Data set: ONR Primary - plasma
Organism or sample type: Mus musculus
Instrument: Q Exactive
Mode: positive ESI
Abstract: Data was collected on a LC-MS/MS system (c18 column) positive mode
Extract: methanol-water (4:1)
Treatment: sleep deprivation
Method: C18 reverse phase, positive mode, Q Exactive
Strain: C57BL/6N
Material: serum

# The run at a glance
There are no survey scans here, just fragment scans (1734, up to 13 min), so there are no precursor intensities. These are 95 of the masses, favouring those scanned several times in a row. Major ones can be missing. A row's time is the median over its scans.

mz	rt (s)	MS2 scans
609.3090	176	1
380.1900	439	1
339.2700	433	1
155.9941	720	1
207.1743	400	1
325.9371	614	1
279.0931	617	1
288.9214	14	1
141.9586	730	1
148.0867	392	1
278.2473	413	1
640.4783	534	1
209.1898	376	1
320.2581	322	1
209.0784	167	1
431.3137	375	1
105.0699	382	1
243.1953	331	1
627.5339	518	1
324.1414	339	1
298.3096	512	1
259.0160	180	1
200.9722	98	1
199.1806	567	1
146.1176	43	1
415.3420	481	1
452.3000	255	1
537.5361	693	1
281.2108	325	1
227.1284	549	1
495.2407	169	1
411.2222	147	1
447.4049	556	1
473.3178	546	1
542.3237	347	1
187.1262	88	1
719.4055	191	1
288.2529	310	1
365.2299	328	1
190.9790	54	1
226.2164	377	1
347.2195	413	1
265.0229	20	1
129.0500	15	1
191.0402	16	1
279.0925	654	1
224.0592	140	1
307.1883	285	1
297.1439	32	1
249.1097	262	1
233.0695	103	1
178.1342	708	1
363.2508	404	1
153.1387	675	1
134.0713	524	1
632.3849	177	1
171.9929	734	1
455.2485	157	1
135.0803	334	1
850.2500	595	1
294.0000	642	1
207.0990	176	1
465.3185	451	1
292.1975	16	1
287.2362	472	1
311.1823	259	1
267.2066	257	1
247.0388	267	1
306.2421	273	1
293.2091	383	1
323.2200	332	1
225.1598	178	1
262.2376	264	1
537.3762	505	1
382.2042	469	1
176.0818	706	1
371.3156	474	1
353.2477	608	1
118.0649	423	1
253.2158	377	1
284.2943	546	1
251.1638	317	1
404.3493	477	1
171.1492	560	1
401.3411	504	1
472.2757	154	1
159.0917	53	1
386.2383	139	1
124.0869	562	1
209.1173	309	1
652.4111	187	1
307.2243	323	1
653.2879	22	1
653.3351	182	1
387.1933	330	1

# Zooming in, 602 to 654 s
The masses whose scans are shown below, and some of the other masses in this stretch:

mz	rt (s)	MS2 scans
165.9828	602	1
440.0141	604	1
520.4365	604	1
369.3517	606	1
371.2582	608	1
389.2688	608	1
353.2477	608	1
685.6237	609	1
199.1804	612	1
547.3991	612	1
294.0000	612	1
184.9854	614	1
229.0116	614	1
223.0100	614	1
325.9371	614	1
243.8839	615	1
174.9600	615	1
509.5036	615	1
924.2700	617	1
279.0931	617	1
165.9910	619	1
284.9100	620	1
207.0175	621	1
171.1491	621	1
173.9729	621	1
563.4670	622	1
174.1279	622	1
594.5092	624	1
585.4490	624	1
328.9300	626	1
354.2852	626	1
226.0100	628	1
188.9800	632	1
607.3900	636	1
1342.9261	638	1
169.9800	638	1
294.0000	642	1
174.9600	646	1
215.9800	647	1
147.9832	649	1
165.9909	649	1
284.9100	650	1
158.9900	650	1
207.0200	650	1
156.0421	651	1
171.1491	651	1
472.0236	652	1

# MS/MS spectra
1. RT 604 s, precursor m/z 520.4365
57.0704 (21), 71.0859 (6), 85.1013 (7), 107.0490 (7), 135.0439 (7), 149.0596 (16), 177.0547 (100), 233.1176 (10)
Likely formula C32H54O4 ([M+NH4]+, ion C32H58NO4+).
Peak assignments:
57.0704 C4H9+
71.0859 C5H11+
85.1013 C6H13+
107.0490 C7H7O+
135.0439 C8H7O2+
149.0596 C9H9O2+
177.0547 C10H9O3+
233.1176 C14H17O3+

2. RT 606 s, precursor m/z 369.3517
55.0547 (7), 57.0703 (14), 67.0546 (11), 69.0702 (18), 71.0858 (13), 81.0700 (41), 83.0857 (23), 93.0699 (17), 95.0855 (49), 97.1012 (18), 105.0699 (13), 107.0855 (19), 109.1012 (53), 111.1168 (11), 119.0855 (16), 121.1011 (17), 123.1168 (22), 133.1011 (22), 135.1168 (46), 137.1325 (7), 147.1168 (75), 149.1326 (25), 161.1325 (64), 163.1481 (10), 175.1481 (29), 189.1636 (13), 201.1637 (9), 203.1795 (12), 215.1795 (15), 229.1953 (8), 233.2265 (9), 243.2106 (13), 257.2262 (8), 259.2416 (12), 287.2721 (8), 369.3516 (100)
The ion is C27H45+. Class: Steroids and steroid derivatives.
Peak assignments:
55.0547 C4H7+
57.0703 C4H9+
67.0546 C5H7+
69.0702 C5H9+
71.0858 C5H11+
81.0700 C6H9+
83.0857 C6H11+
93.0699 C7H9+
95.0855 C7H11+
97.1012 C7H13+
105.0699 C8H9+
107.0855 C8H11+
109.1012 C8H13+
111.1168 C8H15+
119.0855 C9H11+
121.1011 C9H13+
123.1168 C9H15+
133.1011 C10H13+
135.1168 C10H15+
137.1325 C10H17+
147.1168 C11H15+
149.1326 C11H17+
161.1325 C12H17+
163.1481 C12H19+
175.1481 C13H19+
189.1636 C14H21+
201.1637 C15H21+
203.1795 C15H23+
215.1795 C16H23+
229.1953 C17H25+
233.2265 C17H29+
243.2106 C18H27+
257.2262 C19H29+
259.2416 C19H31+
369.3516 precursor

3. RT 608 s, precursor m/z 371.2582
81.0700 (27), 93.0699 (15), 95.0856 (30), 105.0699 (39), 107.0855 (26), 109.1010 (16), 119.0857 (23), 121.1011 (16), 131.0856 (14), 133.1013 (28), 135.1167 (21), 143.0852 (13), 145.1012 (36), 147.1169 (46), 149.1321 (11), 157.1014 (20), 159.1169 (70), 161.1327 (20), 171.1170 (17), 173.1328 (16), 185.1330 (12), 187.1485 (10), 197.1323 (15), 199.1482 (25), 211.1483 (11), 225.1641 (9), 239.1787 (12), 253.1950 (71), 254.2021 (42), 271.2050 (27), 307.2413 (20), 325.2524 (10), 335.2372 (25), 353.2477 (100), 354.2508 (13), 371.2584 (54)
The ion is C24H35O3+.
Peak assignments:
81.0700 C6H9+
93.0699 C7H9+
95.0856 C7H11+
105.0699 C8H9+
107.0855 C8H11+
109.1010 C8H13+
119.0857 C9H11+
121.1011 C9H13+
131.0856 C10H11+
133.1013 C10H13+
135.1167 C10H15+
143.0852 C11H11+
145.1012 C11H13+
147.1169 C11H15+
149.1321 C11H17+
157.1014 C12H13+
159.1169 C12H15+
161.1327 C12H17+
171.1170 C13H15+
173.1328 C13H17+
185.1330 C14H17+
187.1485 C14H19+
197.1323 C15H17+
199.1482 C15H19+
211.1483 C16H19+
225.1641 C17H21+
239.1787 C18H23+
253.1950 C19H25+
254.2021 C19H26+•
271.2050 C19H27O+
307.2413 C23H31+ (CH2O2 + H2O lost)
325.2524 C23H33O+ (CH2O2 lost)
335.2372 C24H31O+ (2 H2O lost)
353.2477 C24H33O2+ (H2O lost)
371.2584 precursor

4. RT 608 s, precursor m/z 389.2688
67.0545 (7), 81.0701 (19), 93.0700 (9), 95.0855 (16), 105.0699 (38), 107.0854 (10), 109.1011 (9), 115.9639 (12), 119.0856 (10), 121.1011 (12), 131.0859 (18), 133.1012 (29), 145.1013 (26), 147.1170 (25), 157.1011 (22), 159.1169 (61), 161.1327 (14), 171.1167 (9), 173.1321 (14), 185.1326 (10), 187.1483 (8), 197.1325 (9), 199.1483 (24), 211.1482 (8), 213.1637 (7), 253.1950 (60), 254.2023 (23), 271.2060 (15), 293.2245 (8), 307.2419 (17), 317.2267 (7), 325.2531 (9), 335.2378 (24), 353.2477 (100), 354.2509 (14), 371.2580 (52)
The ion is C24H37O4+.
Peak assignments:
67.0545 C5H7+
81.0701 C6H9+
93.0700 C7H9+
95.0855 C7H11+
105.0699 C8H9+
107.0854 C8H11+
109.1011 C8H13+
119.0856 C9H11+
121.1011 C9H13+
131.0859 C10H11+
133.1012 C10H13+
145.1013 C11H13+
147.1170 C11H15+
157.1011 C12H13+
159.1169 C12H15+
161.1327 C12H17+
171.1167 C13H15+
173.1321 C13H17+
185.1326 C14H17+
187.1483 C14H19+
197.1325 C15H17+
199.1483 C15H19+
211.1482 C16H19+
213.1637 C16H21+
253.1950 C19H25+
254.2023 C19H26+•
271.2060 C19H27O+
307.2419 C23H31+
317.2267 C24H29+
325.2531 C23H33O+ (CH2O2 + H2O lost)
335.2378 C24H31O+ (3 H2O lost)
353.2477 C24H33O2+ (2 H2O lost)
371.2580 C24H35O3+ (H2O lost)

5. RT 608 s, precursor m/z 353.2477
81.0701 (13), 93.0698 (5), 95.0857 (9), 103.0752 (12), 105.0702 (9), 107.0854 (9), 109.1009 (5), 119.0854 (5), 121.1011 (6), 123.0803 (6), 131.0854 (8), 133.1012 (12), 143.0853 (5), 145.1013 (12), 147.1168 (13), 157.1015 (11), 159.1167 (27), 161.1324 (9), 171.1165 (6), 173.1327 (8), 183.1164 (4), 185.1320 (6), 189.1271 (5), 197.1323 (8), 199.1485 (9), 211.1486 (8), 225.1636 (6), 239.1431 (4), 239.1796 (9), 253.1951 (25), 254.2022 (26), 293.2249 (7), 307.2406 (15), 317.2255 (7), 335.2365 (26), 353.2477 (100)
The ion is C24H33O2+.
Peak assignments:
81.0701 C6H9+
93.0698 C7H9+
95.0857 C7H11+
103.0752 C5H11O2+
105.0702 C8H9+
107.0854 C8H11+
109.1009 C8H13+
119.0854 C9H11+
121.1011 C9H13+
123.0803 C8H11O+
131.0854 C10H11+
133.1012 C10H13+
143.0853 C11H11+
145.1013 C11H13+
147.1168 C11H15+
157.1015 C12H13+
159.1167 C12H15+
161.1324 C12H17+
171.1165 C13H15+
173.1327 C13H17+
183.1164 C14H15+
185.1320 C14H17+
189.1271 C13H17O+
197.1323 C15H17+
199.1485 C15H19+
211.1486 C16H19+
225.1636 C17H21+
239.1431 C17H19O+
239.1796 C18H23+
253.1951 C19H25+
254.2022 C19H26+•
317.2255 C24H29+ (2 H2O lost)
335.2365 C24H31O+ (H2O lost)
353.2477 precursor

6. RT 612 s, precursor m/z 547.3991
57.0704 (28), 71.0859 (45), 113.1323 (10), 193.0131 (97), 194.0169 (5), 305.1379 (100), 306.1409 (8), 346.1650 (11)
Likely formula C33H54O6 ([M+H]+, ion C33H55O6+). Class: Benzene and substituted derivatives.
Peak assignments:
57.0704 C4H9+
71.0859 C5H11+
113.1323 C8H17+
193.0131 C9H5O5+
305.1379 C17H21O5+

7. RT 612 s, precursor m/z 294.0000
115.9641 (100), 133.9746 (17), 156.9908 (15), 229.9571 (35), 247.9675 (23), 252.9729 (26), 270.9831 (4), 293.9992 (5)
Likely inorganic or metal-containing ion.

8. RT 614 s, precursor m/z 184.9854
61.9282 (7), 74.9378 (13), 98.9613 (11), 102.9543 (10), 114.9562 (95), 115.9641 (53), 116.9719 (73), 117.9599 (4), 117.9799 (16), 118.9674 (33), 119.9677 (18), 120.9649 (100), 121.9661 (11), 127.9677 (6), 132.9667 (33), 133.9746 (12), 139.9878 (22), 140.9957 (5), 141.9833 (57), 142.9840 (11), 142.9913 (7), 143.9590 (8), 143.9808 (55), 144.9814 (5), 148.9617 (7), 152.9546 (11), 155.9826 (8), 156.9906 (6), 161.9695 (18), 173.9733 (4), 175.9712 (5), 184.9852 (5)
Likely inorganic or metal-containing ion.

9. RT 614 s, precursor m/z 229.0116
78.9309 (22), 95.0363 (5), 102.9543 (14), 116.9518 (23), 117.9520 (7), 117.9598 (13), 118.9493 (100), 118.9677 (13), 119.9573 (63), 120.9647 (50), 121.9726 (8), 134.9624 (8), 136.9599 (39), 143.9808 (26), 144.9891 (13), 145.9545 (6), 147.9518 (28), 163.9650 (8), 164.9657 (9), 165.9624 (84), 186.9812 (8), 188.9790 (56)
Likely inorganic or metal-containing ion.

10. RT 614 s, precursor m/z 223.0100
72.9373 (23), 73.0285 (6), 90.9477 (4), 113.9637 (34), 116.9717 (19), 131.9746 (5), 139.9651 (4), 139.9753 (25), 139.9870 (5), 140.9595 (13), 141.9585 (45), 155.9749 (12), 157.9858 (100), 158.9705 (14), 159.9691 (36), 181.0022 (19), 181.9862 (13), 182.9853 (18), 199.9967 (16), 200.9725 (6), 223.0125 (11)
Likely inorganic or metal-containing ion.

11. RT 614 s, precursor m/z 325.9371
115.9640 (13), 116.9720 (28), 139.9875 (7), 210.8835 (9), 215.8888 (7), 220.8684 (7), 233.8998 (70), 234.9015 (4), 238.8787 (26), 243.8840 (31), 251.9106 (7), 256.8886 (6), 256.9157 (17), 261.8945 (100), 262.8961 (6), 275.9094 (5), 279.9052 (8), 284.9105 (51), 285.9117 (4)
Likely inorganic or metal-containing ion.

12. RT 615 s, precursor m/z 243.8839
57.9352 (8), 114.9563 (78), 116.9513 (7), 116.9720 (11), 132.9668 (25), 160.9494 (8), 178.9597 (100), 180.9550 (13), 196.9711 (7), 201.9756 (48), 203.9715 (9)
Likely inorganic or metal-containing ion.

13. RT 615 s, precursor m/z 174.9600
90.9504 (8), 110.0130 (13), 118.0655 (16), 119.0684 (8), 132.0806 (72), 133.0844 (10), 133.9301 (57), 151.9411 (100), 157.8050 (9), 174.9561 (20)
Likely inorganic or metal-containing ion. A better scan would help confirm this.

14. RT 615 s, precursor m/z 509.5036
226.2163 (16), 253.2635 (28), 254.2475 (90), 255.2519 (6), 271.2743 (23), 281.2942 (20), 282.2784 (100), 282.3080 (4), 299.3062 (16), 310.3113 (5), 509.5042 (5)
Likely formula C32H64N2O2 ([M+H]+, ion C32H65N2O2+).
Chance of each structure for C32H64N2O2 [M+H]+:
N-[2-(tetradecanoylamino)ethyl]hexadecanamide, CCCCCCCCCCCCCCCC(=O)NCCNC(=O)CCCCCCCCCCCCC, p=0.50
none of these, p=0.50
Peak assignments:
226.2163 C14H28NO+
253.2635 C16H33N2+
254.2475 C16H32NO+
271.2743 C16H35N2O+
281.2942 C18H37N2+
282.2784 C18H36NO+
299.3062 C18H39N2O+
310.3113 C20H40NO+
509.5042 precursor

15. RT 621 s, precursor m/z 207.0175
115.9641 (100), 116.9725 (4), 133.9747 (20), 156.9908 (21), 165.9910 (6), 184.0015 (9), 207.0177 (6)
Likely inorganic or metal-containing ion.

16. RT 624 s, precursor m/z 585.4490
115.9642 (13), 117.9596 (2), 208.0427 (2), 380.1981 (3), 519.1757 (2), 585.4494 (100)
The ion is C35H62NaO5+. This ion alone may not settle the call.

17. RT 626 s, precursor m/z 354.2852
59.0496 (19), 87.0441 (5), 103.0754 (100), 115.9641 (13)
Likely formula C17H36O6 ([M+NH4]+, ion C17H40NO6+). A better scan would help confirm this.
Chance of each structure for C17H36O6 [M+NH4]+:
CCCCOCCOCCOCOCCOCCOCCCC, p=0.38
none of these, p=0.62
Peak assignments:
59.0496 C3H7O+
87.0441 C4H7O2+
103.0754 C5H11O2+

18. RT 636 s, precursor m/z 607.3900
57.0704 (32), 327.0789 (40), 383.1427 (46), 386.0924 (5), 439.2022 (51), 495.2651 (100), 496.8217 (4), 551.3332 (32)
Likely formula C38H55O4P ([M+H]+, ion C38H56O4P+).
Chance of each structure for C38H55O4P [M+H]+:
CC(C)(C)c1ccc(OP(=O)(Oc2ccc(C(C)(C)C)cc2C(C)(C)C)Oc2ccc(C(C)(C)C)cc2C(C)(C)C)cc1 (in silico), p=0.15
(2-tert-butylphenyl) bis(2,4-ditert-butylphenyl) phosphate, CC(C)(C)c1ccc(OP(=O)(Oc2ccccc2C(C)(C)C)Oc2ccc(C(C)(C)C)cc2C(C)(C)C)c(C(C)(C)C)c1, p=0.14
none of these, p=0.71
Peak assignments:
57.0704 C4H9+
327.0789 C18H16O4P+
439.2022 C26H32O4P+
495.2651 C30H40O4P+

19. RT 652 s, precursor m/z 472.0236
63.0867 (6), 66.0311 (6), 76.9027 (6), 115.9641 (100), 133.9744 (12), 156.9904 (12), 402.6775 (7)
Likely inorganic or metal-containing ion.

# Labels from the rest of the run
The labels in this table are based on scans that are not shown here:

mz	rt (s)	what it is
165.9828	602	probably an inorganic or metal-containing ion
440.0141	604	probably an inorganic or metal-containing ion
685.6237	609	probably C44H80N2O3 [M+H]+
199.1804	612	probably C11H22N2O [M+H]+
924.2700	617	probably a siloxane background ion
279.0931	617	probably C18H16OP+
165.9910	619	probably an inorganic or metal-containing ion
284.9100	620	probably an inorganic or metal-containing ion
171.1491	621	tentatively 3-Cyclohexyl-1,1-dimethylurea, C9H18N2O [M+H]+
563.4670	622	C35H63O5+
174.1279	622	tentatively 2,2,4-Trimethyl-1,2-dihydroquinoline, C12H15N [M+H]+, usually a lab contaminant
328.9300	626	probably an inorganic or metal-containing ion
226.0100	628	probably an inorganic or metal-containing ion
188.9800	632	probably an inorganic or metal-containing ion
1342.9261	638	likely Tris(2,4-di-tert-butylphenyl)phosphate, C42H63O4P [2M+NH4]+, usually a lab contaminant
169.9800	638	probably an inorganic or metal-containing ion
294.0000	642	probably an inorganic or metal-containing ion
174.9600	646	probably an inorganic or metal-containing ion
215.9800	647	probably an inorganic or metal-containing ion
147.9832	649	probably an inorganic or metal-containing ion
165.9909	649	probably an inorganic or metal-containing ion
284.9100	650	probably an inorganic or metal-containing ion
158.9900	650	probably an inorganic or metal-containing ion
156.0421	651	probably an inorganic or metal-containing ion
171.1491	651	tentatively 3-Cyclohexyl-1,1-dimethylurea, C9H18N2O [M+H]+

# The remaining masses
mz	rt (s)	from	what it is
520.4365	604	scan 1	probably C32H54O4 [M+NH4]+
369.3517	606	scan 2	C27H45+
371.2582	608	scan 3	C24H35O3+
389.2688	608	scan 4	C24H37O4+
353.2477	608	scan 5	C24H33O2+
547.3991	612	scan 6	probably C33H54O6 [M+H]+
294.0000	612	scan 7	probably an inorganic or metal-containing ion
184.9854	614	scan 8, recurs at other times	probably an inorganic or metal-containing ion (perhaps background, or a peak's tail)
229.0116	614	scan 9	probably an inorganic or metal-containing ion
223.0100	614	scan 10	probably an inorganic or metal-containing ion
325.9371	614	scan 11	probably an inorganic or metal-containing ion
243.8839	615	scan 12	probably an inorganic or metal-containing ion
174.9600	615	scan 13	probably an inorganic or metal-containing ion
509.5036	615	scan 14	probably C32H64N2O2 [M+H]+
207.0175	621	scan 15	probably an inorganic or metal-containing ion
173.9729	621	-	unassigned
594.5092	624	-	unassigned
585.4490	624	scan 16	probably C35H62NaO5+
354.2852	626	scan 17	probably C17H36O6 [M+NH4]+
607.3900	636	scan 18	probably C38H55O4P [M+H]+
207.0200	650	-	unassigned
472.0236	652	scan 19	probably an inorganic or metal-containing ion